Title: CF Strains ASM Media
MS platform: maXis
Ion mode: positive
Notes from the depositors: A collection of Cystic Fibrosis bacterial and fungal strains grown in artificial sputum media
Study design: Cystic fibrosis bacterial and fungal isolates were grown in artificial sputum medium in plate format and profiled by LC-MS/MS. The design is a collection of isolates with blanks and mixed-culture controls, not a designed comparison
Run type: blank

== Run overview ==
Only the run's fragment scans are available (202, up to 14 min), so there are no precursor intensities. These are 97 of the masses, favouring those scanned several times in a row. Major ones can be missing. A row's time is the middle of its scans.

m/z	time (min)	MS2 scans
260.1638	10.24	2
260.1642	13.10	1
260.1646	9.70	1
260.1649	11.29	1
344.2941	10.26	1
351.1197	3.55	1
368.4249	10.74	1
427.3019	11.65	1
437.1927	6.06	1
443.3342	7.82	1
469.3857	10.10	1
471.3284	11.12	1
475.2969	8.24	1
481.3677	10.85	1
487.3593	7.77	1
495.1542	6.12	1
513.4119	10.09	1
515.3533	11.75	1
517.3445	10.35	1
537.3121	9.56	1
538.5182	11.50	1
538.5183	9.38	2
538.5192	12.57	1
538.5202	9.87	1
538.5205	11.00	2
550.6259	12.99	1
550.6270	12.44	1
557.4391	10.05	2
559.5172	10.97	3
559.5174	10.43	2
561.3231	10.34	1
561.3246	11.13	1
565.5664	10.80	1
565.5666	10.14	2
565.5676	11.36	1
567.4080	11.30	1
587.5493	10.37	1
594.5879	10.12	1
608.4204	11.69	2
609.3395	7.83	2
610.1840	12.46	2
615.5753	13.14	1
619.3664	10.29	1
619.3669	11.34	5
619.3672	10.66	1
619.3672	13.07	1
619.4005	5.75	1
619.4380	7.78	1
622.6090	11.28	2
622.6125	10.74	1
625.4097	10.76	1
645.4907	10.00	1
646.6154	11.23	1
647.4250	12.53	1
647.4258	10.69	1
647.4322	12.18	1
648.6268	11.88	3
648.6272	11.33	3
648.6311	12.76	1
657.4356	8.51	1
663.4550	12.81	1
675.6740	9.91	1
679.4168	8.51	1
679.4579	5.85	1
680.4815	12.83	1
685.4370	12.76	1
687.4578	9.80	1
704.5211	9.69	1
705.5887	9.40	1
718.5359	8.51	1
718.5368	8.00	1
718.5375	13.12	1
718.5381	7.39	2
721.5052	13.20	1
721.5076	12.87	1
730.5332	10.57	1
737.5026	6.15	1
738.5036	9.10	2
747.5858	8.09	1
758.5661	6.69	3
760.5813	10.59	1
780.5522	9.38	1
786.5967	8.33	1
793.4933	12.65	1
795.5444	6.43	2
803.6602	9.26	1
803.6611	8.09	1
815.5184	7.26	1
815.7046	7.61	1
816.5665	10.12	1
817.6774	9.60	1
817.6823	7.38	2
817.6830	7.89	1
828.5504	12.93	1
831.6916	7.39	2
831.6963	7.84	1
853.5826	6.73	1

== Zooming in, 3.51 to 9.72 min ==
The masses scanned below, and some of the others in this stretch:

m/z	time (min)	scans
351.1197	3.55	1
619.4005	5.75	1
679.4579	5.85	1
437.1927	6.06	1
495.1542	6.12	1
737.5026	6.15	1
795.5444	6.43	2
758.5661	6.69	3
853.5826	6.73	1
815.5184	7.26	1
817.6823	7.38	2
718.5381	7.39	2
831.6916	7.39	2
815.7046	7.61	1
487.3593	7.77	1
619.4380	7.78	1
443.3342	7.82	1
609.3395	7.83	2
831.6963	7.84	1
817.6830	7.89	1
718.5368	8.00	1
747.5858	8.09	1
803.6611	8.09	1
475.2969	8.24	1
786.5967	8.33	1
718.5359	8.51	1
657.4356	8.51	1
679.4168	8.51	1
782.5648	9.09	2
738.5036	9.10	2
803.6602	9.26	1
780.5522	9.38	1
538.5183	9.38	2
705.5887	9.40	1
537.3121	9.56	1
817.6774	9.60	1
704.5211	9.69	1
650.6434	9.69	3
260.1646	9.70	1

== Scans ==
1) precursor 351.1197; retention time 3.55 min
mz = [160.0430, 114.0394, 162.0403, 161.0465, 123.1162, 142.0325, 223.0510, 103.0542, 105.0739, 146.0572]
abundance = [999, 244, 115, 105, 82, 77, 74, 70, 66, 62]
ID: By mass alone: 103.0542 C8H7+.

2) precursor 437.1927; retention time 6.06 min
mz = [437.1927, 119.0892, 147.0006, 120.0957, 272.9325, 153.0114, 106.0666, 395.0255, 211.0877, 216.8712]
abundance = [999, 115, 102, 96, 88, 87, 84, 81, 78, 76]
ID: Tentative composition C24H30NaO6+. A better scan would help confirm this.

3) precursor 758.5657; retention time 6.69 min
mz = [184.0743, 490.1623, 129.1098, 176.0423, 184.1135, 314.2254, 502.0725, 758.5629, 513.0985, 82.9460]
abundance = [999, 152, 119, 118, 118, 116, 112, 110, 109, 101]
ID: Tentative composition C42H81NO8P+. Estimated probability 0.89.
Assigned peaks:
m/z 184.1135 C13H14N+
m/z 758.5629 C42H81NO8P+ (precursor)

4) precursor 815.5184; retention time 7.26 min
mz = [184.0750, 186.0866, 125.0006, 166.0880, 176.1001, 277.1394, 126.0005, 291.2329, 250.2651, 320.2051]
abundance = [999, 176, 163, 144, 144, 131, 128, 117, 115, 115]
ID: Tentative composition C42H76N2O11P+. Estimated probability 0.63.
Assigned peaks:
m/z 125.0006 C2H6O4P+
m/z 184.0750 C12H10NO+
m/z 277.1394 C11H21N2O6+
m/z 291.2329 C19H31O2+
m/z 320.2051 C15H30NO6+

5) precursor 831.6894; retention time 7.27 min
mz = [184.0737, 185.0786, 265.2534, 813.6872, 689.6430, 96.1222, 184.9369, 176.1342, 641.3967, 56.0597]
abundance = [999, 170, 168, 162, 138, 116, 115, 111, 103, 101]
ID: A weak lead: SM 42:0;O4, C47H97N2O8P, [M+H-H2O]+. A better scan would help confirm this. Estimated probability 0.67.
Assigned peaks:
m/z 184.0737 C5H15NO4P+
m/z 265.2534 C18H33O+
m/z 813.6872 C47H94N2O6P+ loss of H2O

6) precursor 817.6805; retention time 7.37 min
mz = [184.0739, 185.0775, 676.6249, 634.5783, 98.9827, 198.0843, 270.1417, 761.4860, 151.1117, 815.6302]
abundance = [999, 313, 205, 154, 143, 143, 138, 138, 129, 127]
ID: Likely the lipid PC O-38:2 (C46H90NO7P, [M+NH4]+). Estimated probability 0.75.
Assigned peaks:
m/z 151.1117 C10H15O+
m/z 184.0739 C5H15NO4P+
m/z 634.5783 C40H76NO4+
m/z 676.6249 C43H82NO4+

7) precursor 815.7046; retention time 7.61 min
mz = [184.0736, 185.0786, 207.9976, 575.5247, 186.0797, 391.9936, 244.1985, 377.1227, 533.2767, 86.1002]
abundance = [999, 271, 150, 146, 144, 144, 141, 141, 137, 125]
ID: A weak lead: SM 42:1;O2, C47H95N2O6P, [M+H]+.

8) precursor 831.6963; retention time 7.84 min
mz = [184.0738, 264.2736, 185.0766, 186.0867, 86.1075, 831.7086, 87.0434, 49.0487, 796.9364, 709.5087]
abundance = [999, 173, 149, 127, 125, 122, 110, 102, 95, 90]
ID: A weak lead: SM 42:0;O4, C47H97N2O8P, [M+H-H2O]+. Estimated probability 0.58.
Assigned peaks:
m/z 87.0434 C4H7O2+
m/z 184.0738 C5H15NO4P+

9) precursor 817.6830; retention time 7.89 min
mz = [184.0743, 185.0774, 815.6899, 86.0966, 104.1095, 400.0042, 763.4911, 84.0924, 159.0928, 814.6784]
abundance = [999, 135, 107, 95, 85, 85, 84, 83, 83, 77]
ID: Likely the lipid PC O-38:2 (C46H90NO7P, [M+NH4]+). A better scan would help confirm this. Estimated probability 0.70.
Assigned peaks:
m/z 86.0966 C5H12N+

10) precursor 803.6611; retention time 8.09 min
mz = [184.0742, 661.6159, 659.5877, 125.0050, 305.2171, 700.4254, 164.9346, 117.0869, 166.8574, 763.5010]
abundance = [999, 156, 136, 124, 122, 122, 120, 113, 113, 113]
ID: The ion is C45H92N2O7P+. A better scan would help confirm this. Estimated probability 0.92.

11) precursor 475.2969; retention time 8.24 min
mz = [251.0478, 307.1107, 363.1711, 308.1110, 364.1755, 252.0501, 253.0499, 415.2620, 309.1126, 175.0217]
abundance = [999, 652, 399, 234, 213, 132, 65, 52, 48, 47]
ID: Likely formula C28H43O4P ([M+H]+, ion C28H44O4P+). A better scan would help confirm this. Estimated probability 0.75.
Assigned peaks:
m/z 307.1107 C16H20O4P+
m/z 363.1711 C20H28O4P+
Chance of each structure for C28H43O4P [M+H]+:
CC(C)(C)CC(C)(C)c1ccc(OP(=O)(O)Oc2ccc(C(C)(C)CC(C)(C)C)cc2)cc1, p=24%
bis(4-tert-butylphenyl) 2-ethylhexyl phosphate, CCCCC(CC)COP(=O)(Oc1ccc(C(C)(C)C)cc1)Oc1ccc(C(C)(C)C)cc1, p=22%
2-hexyldecyl diphenyl phosphate, CCCCCCCCC(CCCCCC)COP(=O)(Oc1ccccc1)Oc1ccccc1, p=3%
something else, p=51%

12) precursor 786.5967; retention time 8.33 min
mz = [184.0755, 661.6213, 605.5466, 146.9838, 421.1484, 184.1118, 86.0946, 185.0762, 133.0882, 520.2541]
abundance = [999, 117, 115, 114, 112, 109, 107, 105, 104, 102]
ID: Tentative composition C44H85NO8P+. Estimated probability 0.75. Class: Glycerophospholipids.
Assigned peaks:
m/z 146.9838 C4H4O4P+
m/z 184.0755 C12H10NO+
m/z 184.1118 C13H14N+

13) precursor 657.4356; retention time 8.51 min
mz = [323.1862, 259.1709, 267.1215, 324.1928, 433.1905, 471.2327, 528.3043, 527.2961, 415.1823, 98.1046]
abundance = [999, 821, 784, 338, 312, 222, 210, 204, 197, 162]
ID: Tentative composition C39H61O8+. A better scan would help confirm this. Estimated probability 0.72.
Assigned peaks:
m/z 259.1709 C17H23O2+
m/z 267.1215 C14H19O5+
m/z 323.1862 C18H27O5+
m/z 527.2961 C31H43O7+
Chance of each structure for C39H60O8 [M+H]+:
CC(C)(C)c1cc(CCC(=O)OCC(CO)(CO)COC(=O)CCc2cc(C(C)(C)C)c(O)c(C(C)(C)C)c2)cc(C(C)(C)C)c1O, p=24%
CC(C)(C)c1cc(CCC(=O)OCC(C)(COC(=O)CCc2cc(C(C)(C)C)c(O)c(C(C)(C)C)c2)C(O)O)cc(C(C)(C)C)c1O, p=8%
something else, p=68%

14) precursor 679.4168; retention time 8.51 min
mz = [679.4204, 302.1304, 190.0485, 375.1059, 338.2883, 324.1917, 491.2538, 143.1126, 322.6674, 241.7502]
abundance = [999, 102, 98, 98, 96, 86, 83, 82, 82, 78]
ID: Tentative composition C39H60NaO8+. Another ion of the same compound would help confirm this.

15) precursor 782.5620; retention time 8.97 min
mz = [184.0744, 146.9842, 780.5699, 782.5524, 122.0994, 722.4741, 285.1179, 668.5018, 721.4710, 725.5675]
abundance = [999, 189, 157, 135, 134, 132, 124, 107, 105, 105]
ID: Tentative composition C42H82NNaO8P+. Estimated probability 0.87. Class: Glycerophospholipids. A better scan would help confirm this.
Assigned peaks:
m/z 146.9842 C4H4O4P+

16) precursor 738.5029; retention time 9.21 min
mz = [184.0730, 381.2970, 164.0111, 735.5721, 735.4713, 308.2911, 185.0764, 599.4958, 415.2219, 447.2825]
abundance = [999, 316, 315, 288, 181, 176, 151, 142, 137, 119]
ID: The ion is C39H74NNaO8P+. Estimated probability 0.93. Class: Glycerophospholipids. Another ion of the same compound would help confirm this.
Assigned peaks:
m/z 308.2911 C18H39NNaO+
m/z 447.2825 C21H45NaO6P+

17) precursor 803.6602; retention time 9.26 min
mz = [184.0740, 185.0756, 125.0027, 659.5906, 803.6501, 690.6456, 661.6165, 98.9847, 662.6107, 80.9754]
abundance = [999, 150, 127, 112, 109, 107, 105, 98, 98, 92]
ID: Likely formula C45H88NO7P ([M+NH4]+, ion C45H92N2O7P+). Estimated probability 0.75.
Assigned peaks:
m/z 98.9847 H4O4P+
m/z 184.0740 C5H15NO4P+
m/z 662.6107 C42H80NO4+
m/z 690.6456 C44H84NO4+

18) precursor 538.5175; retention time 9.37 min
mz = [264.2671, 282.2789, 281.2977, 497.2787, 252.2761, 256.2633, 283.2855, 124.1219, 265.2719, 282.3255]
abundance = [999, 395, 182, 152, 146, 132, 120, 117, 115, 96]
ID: Level 3: Cer 18:1;O2/16:0 | C34H67NO3 | [M+H]+.
Assigned peaks:
m/z 256.2633 C16H34NO+
m/z 264.2671 C18H34N+
m/z 282.2789 C18H36NO+

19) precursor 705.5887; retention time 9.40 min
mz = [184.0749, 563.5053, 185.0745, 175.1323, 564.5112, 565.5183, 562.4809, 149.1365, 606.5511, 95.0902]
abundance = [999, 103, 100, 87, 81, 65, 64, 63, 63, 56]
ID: [M+H]+ of SM 34:0;O2, C39H81N2O6P (rule-based lipid annotation).
Assigned peaks:
m/z 175.1323 C9H19O3+
m/z 564.5112 C32H71NO4P+

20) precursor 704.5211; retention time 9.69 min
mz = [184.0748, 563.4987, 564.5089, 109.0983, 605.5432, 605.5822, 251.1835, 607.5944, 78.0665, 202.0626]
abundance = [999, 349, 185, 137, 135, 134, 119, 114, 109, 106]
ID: The ion is C38H75NO8P+. Estimated probability 0.93. Class: Glycerophospholipids.
Assigned peaks:
m/z 202.0626 C8H13NO3P+
m/z 251.1835 C12H27O5+
m/z 564.5089 C32H71NO4P+

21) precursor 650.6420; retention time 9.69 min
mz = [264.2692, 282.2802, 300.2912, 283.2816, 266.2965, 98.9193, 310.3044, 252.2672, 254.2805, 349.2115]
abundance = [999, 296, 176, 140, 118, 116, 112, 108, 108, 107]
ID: [M+H]+ of Cer 18:1;O2/24:0, C42H83NO3 (rule-based lipid annotation).
Assigned peaks:
m/z 252.2672 C17H34N+
m/z 264.2692 C18H34N+
m/z 282.2802 C18H36NO+
m/z 300.2912 C18H38NO2+

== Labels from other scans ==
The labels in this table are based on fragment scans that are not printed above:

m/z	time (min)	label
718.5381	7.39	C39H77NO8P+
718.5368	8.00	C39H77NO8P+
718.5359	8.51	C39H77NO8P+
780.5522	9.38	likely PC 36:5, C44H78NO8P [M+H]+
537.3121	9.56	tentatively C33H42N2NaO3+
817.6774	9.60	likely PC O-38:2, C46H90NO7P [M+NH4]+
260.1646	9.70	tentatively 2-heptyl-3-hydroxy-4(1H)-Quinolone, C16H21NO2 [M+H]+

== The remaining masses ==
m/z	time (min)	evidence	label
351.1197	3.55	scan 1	not assigned
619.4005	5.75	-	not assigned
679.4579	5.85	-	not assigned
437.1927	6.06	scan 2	tentatively C24H30NaO6+
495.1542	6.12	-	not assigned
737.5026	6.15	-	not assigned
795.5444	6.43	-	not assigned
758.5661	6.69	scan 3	tentatively C42H81NO8P+
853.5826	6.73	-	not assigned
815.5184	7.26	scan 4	tentatively C42H76N2O11P+
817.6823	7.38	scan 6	likely PC O-38:2, C46H90NO7P [M+NH4]+
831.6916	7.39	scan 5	tentatively SM 42:0;O4, C47H97N2O8P [M+H-H2O]+
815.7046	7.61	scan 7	tentatively SM 42:1;O2, C47H95N2O6P [M+H]+
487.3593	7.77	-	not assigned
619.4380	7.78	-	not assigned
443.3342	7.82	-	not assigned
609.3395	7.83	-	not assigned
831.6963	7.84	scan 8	tentatively SM 42:0;O4, C47H97N2O8P [M+H-H2O]+
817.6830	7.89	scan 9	likely PC O-38:2, C46H90NO7P [M+NH4]+
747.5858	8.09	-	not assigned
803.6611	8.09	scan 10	probably C45H92N2O7P+
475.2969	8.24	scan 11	probably C28H43O4P [M+H]+
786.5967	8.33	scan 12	tentatively C44H85NO8P+
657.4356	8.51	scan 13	tentatively C39H61O8+
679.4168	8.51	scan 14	tentatively C39H60NaO8+
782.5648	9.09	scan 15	tentatively C42H82NNaO8P+
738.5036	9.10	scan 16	probably C39H74NNaO8P+
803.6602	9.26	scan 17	probably C45H88NO7P [M+NH4]+
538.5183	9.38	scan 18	Cer 18:1;O2/16:0, C34H67NO3 [M+H]+
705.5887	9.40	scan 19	SM 34:0;O2, C39H81N2O6P [M+H]+
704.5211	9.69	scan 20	C38H75NO8P+
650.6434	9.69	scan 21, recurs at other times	Cer 18:1;O2/24:0, C42H83NO3 [M+H]+ (perhaps background, or a peak's tail)